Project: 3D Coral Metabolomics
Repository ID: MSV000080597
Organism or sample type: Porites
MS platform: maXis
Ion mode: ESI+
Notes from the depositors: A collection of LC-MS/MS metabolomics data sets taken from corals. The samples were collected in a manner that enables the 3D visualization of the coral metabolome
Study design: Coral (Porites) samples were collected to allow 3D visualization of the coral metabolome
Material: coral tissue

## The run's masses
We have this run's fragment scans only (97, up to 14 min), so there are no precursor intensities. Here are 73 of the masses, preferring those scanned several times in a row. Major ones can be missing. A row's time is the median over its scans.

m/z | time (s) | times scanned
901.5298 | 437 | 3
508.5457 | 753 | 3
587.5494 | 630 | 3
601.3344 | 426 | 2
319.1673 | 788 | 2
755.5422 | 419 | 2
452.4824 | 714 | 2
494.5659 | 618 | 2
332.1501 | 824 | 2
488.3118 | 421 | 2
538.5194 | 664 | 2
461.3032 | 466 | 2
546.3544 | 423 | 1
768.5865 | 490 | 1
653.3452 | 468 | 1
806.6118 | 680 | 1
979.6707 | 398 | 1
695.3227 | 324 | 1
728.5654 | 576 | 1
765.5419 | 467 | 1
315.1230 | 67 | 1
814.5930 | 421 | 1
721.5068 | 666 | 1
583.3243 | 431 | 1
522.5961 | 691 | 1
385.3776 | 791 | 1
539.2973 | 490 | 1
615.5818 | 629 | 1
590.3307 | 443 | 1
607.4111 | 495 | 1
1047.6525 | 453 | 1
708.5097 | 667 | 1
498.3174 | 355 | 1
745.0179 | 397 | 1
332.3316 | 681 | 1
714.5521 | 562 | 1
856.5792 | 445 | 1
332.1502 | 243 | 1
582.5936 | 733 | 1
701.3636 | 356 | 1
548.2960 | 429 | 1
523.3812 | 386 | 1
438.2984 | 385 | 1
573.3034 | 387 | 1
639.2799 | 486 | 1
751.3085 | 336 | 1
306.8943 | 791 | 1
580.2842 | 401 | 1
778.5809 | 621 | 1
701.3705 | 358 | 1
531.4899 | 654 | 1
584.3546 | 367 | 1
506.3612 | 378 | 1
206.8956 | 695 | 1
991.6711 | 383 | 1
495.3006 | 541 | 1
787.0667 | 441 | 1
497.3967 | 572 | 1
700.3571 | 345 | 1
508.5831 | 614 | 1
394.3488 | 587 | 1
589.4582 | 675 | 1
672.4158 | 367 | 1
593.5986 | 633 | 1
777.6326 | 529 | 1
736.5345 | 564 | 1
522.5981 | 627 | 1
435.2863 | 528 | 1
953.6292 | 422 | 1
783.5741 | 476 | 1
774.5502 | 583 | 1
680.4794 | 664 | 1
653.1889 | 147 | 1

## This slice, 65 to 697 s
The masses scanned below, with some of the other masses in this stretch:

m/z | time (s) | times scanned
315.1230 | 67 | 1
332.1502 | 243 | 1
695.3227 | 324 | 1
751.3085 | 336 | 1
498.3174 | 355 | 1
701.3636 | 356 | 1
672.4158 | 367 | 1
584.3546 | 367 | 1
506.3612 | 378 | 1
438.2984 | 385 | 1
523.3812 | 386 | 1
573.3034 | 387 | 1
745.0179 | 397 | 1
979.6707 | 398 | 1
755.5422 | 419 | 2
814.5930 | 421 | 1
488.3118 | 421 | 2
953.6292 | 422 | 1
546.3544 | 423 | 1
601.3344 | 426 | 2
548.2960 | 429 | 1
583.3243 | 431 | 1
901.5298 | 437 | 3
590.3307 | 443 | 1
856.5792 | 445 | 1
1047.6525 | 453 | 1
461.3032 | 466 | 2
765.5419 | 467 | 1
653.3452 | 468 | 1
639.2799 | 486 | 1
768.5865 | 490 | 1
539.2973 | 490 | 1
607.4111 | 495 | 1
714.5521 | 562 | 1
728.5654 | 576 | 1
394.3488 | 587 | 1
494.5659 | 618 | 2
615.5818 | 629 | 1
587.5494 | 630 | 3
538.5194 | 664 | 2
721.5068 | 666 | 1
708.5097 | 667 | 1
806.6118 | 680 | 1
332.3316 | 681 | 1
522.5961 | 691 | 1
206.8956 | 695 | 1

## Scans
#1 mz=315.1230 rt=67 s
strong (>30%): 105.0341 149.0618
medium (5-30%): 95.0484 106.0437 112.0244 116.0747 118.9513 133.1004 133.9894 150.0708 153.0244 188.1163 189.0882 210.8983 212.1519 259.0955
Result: [M+H]+ of C18H18O5; best candidate, uncertain: Diethylene glycol dibenzoate, O=C(OCCOCCOC(=O)c1ccccc1)c1ccccc1.
Ranked candidates for C18H18O5 [M+H]+: Diethylene glycol dibenzoate, O=C(OCCOCCOC(=O)c1ccccc1)c1ccccc1 0.57; something else 0.43
Peaks: 95.0484 C6H7O+; 105.0341 C7H5O+; 133.1004 C10H13+ (loss of C8H6O5); 259.0955 C15H15O4+ (loss of C3H4O)

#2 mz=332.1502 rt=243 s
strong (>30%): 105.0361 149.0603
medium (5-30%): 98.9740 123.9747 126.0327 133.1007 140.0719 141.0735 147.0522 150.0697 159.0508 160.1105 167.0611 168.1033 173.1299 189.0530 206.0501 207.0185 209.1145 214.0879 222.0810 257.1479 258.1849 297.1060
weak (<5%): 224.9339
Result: Ion formula probably C18H22NO5+.
Peaks: 133.1007 C10H13+ (loss of C8H9NO5); 140.0719 C7H10NO2+ (loss of C11H12O3); 149.0603 C9H9O2+ (loss of C9H13NO3); 168.1033 C9H14NO2+ (loss of C9H8O3); 214.0879 C13H12NO2+ (loss of C5H10O3)

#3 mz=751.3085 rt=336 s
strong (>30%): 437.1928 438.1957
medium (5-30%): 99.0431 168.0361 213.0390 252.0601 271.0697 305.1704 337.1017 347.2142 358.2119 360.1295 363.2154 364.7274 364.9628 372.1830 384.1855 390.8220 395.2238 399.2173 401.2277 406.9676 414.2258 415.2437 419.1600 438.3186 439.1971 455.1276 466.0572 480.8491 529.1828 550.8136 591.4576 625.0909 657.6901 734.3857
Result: Formula candidates: C40H51N2O8S2+, score 0.18.

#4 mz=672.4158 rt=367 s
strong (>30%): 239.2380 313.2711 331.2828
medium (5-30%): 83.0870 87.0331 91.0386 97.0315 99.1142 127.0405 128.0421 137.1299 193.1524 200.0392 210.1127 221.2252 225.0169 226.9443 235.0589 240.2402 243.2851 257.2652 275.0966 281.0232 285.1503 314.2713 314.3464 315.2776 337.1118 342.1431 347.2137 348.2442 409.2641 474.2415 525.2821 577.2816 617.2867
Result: Ion formula probably C31H62NO14+. Likely class: Glycerolipids.
Peaks: 91.0386 C3H7O3+; 200.0392 C4H10NO8+; 210.1127 C11H16NO3+; 221.2252 C16H29+; 235.0589 C12H11O5+; 239.2380 C16H31O+; 275.0966 C8H19O10+; 285.1503 C18H21O3+; 313.2711 C19H37O3+; 314.2713 C18H36NO3+; 331.2828 C19H39O4+; 337.1118 C13H21O10+

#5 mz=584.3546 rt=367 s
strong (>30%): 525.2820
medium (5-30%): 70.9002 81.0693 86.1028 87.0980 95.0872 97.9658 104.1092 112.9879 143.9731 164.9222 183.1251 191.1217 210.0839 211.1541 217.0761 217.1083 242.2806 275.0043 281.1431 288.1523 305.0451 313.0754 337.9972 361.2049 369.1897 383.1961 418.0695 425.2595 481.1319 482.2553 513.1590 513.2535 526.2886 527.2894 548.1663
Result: Neutral losses: C3H9N to 525.2820.

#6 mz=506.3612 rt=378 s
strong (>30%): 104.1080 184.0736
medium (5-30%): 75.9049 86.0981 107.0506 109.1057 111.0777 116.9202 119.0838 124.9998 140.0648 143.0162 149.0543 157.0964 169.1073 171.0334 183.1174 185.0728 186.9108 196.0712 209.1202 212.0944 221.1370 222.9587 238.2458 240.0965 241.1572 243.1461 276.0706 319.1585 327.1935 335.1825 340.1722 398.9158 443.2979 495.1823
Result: Composition C26H53NO6P+; not identified further.

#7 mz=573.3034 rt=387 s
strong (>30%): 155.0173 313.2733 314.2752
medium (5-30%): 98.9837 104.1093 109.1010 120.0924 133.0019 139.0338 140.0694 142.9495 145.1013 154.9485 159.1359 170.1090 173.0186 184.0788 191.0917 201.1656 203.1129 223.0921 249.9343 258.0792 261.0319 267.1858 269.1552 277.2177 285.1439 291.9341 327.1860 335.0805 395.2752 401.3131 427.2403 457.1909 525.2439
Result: A weak lead: LPI 16:0, C25H49O12P, [M+H]+.
Peaks: 98.9837 H4O4P+; 109.1010 C8H13+; 145.1013 C11H13+; 191.0917 C8H15O5+; 269.1552 C18H21O2+; 277.2177 C18H29O2+; 285.1439 C11H26O6P+; 313.2733 C19H37O3+; 525.2439 C23H42O11P+

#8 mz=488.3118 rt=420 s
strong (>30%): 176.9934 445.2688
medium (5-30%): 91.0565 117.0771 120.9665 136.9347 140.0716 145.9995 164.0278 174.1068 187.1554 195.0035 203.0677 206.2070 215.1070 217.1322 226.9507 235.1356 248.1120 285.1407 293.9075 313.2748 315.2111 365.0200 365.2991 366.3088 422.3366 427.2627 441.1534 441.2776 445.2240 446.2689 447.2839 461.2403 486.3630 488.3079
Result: A weak lead: LPE O-18:1, C23H48NO6P, [M+Na]+.
Peaks: 140.0716 C7H10NO2+; 145.9995 C4H5NO3P+; 195.0035 C3H9NaO6P+; 215.1070 C14H15O2+; 313.2748 C19H37O3+ (loss of C4H11NNaO3P); 441.2776 C22H43NaO5P+ (loss of CH5NO); 445.2688 C21H43NaO6P+ (loss of C2H5N); 488.3079 C23H48NNaO6P+ precursor

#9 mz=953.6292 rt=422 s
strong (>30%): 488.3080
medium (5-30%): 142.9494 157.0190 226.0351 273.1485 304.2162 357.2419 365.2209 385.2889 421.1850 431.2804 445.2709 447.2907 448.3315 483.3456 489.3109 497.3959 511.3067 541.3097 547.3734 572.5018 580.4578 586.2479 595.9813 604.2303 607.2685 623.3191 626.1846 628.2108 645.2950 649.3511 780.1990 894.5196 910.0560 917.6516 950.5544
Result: Comes out with scan 8, and the two masses fit one molecule, C23H48NO6P, as [M+Na]+ there and [2M+Na]+ here. A weak lead: LPE O-18:1, C23H48NO6P, [2M+Na]+. This ion alone may not settle the call.
Peaks: 586.2479 C22H47NNaO11P2+; 607.2685 C21H50N2NaO12P2+

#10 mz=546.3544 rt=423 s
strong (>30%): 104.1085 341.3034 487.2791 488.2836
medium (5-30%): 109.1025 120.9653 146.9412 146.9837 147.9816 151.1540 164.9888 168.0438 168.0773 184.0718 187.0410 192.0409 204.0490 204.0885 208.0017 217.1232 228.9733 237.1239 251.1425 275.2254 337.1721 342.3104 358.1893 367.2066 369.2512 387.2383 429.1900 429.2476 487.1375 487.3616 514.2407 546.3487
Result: A weak lead: LPC 18:0, C26H54NO7P, [M+Na]+.
Peaks: 109.1025 C8H13+; 146.9837 C4H4O4P+; 217.1232 C14H17O2+; 341.3034 C21H41O3+; 369.2512 C19H39NaO3P+ (loss of C7H15NO4); 487.2791 C23H45NaO7P+ (loss of C3H9N); 546.3487 C26H54NNaO7P+ precursor

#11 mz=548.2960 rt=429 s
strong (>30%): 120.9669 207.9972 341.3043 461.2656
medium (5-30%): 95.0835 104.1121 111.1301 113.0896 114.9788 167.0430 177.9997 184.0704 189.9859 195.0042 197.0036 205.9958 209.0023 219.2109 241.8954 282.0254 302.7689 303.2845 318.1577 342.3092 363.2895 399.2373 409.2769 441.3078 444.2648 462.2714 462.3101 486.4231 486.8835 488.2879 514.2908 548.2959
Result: Likely the lipid LPS 18:0 (C24H48NO9P, [M+Na]+).
Peaks: 207.9972 C3H8NNaO6P+; 219.2109 C16H27+; 341.3043 C21H41O3+; 548.2959 C24H48NNaO9P+ precursor

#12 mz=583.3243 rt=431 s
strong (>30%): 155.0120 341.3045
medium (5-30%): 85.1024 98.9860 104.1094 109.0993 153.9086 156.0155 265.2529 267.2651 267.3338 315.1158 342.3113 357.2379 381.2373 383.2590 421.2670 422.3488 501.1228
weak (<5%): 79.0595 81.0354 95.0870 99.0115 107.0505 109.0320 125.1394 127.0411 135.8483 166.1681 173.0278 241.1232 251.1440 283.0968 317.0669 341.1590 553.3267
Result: Ion formula probably C27H52O11P+.
Peaks: 85.1024 C6H13+; 241.1232 C16H17O2+; 251.1440 C18H19O+; 265.2529 C18H33O+; 283.0968 C17H15O4+; 341.3045 C21H41O3+; 357.2379 C16H38O6P+; 381.2373 C18H38O6P+; 383.2590 C25H35O3+

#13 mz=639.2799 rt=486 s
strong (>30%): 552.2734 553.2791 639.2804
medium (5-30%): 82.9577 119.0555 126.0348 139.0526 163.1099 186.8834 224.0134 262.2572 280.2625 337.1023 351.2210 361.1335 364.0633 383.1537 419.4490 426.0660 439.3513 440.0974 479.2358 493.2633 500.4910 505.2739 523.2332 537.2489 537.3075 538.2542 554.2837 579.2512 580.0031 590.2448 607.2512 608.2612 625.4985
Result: Ion formula probably C36H39N4O7+. This scan alone may not settle the call.
Peaks: 361.1335 C25H17N2O+; 523.2332 C31H31N4O4+ (loss of C5H8O3); 537.2489 C32H33N4O4+ (loss of C4H6O3); 579.2512 C35H35N2O6+ (loss of CH4N2O); 607.2512 C35H35N4O6+ (loss of CH4O); 639.2804 C36H39N4O7+ precursor

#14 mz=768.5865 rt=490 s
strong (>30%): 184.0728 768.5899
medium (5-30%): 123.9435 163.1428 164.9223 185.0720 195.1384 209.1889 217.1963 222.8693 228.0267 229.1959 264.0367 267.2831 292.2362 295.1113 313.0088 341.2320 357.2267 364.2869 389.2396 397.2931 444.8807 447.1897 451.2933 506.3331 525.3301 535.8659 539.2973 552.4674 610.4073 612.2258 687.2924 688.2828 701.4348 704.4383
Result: [M+H]+ of PC O-36:4, C44H82NO7P (rule-based lipid annotation).
Peaks: 184.0728 C5H15NO4P+; 195.1384 C12H19O2+; 209.1889 C14H25O+; 217.1963 C16H25+; 228.0267 C5H11NO7P+; 229.1959 C17H25+; 364.2869 C22H38NO3+; 525.3301 C29H50O6P+; 768.5899 C44H83NO7P+ precursor

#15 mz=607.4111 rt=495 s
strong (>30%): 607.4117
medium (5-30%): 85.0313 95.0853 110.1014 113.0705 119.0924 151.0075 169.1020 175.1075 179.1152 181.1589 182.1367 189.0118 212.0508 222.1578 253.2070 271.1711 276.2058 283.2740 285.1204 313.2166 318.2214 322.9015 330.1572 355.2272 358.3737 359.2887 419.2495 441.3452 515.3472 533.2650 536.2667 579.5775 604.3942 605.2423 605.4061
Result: Fragments with one fitting formula: 169.1020 C13H13+, 95.0853 C7H11+.

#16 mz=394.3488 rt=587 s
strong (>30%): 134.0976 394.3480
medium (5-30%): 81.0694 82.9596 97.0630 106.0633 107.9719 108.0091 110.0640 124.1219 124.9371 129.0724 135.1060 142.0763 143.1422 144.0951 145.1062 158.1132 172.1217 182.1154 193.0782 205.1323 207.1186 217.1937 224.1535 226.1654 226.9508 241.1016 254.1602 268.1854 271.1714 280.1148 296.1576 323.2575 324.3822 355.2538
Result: Composition C28H44N+; not identified further. This scan alone may not settle the call. Some main peaks are unassigned, so the spectrum may be mixed.

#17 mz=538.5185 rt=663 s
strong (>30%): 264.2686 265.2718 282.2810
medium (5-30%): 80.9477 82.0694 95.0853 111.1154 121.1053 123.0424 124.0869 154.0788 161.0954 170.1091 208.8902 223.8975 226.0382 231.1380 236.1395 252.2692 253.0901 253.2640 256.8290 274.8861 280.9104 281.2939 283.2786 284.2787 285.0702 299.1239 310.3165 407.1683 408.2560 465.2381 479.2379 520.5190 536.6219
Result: Level 3: Cer 18:1;O2/16:0 | C34H67NO3 | [M+H]+.
Peaks: 95.0853 C7H11+; 161.0954 C11H13O+; 252.2692 C17H34N+; 264.2686 C18H34N+; 282.2810 C18H36NO+

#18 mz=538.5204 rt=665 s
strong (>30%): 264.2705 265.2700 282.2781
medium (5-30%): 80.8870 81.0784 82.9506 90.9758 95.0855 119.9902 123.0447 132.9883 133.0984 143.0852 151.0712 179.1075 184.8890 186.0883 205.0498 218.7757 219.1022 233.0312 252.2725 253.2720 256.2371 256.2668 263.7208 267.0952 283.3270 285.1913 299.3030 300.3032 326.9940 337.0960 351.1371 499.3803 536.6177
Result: ceramide; Cer 18:1;O2/16:0; C34H67NO3; [M+H]+.
Peaks: 95.0855 C7H11+; 123.0447 C7H7O2+; 143.0852 C11H11+; 179.1075 C11H15O2+; 264.2705 C18H34N+; 282.2781 C18H36NO+

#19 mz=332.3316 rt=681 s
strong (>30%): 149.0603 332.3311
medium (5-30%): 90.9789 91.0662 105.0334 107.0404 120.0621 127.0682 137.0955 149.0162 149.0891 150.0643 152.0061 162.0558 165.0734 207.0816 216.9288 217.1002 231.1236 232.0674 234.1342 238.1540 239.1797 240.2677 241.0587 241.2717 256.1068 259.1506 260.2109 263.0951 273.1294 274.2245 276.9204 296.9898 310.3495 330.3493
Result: Ion formula probably C23H42N+. Some main peaks are unassigned, so the spectrum may be mixed.

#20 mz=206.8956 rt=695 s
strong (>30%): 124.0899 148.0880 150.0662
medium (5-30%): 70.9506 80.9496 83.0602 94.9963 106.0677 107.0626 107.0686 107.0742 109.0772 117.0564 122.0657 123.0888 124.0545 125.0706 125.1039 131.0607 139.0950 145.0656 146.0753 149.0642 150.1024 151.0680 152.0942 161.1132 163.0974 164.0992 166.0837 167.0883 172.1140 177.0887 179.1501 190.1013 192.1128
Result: Ion formula probably C5HBrKN2+. Some main peaks are unassigned, so the spectrum may be mixed.

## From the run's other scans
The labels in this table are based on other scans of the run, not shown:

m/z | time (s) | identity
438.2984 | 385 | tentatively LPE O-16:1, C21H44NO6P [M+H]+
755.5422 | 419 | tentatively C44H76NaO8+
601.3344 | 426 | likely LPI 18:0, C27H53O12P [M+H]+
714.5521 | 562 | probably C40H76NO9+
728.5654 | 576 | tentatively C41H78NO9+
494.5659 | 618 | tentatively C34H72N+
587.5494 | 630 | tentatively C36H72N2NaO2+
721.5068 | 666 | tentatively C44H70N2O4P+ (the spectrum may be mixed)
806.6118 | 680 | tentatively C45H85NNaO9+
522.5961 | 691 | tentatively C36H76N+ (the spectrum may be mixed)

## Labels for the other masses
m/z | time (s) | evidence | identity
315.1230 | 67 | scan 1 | tentatively Diethylene glycol dibenzoate, C18H18O5 [M+H]+, usually a lab contaminant
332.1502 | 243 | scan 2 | tentatively C18H22NO5+
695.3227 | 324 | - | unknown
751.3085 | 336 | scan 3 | unknown
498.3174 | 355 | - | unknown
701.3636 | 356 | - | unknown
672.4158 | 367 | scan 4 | tentatively C31H62NO14+
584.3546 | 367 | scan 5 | unknown
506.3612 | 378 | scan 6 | probably C26H53NO6P+
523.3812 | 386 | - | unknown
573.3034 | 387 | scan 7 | tentatively LPI 16:0, C25H49O12P [M+H]+
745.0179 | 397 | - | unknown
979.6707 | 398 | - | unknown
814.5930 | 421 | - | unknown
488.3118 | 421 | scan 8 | tentatively LPE O-18:1, C23H48NO6P [M+Na]+
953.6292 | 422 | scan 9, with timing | probably [2M+Na]+ of the molecule that gives 488.3118 (tentatively LPE O-18:1)
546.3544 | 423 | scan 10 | tentatively LPC 18:0, C26H54NO7P [M+Na]+
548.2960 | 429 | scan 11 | likely LPS 18:0, C24H48NO9P [M+Na]+
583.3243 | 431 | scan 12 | tentatively C27H52O11P+
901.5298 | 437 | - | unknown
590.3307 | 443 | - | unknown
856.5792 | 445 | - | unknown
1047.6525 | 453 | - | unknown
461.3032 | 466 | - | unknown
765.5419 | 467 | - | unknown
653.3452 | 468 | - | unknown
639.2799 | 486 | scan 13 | tentatively C36H39N4O7+
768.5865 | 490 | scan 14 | PC O-36:4, C44H82NO7P [M+H]+
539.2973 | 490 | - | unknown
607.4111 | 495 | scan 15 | unknown
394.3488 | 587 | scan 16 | probably C28H44N+ (the spectrum may be mixed)
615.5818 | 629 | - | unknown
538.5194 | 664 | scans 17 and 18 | Cer 18:1;O2/16:0, C34H67NO3 [M+H]+
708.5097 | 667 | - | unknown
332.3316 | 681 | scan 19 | tentatively C23H42N+ (the spectrum may be mixed)
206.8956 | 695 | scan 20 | tentatively C5HBrKN2+ (the spectrum may be mixed)

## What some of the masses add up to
- At 421 s, 2 masses probably come from one molecule, tentatively LPE O-18:1 (C23H48NO6P): 488.3118 [M+Na]+ and 953.6292 [2M+Na]+.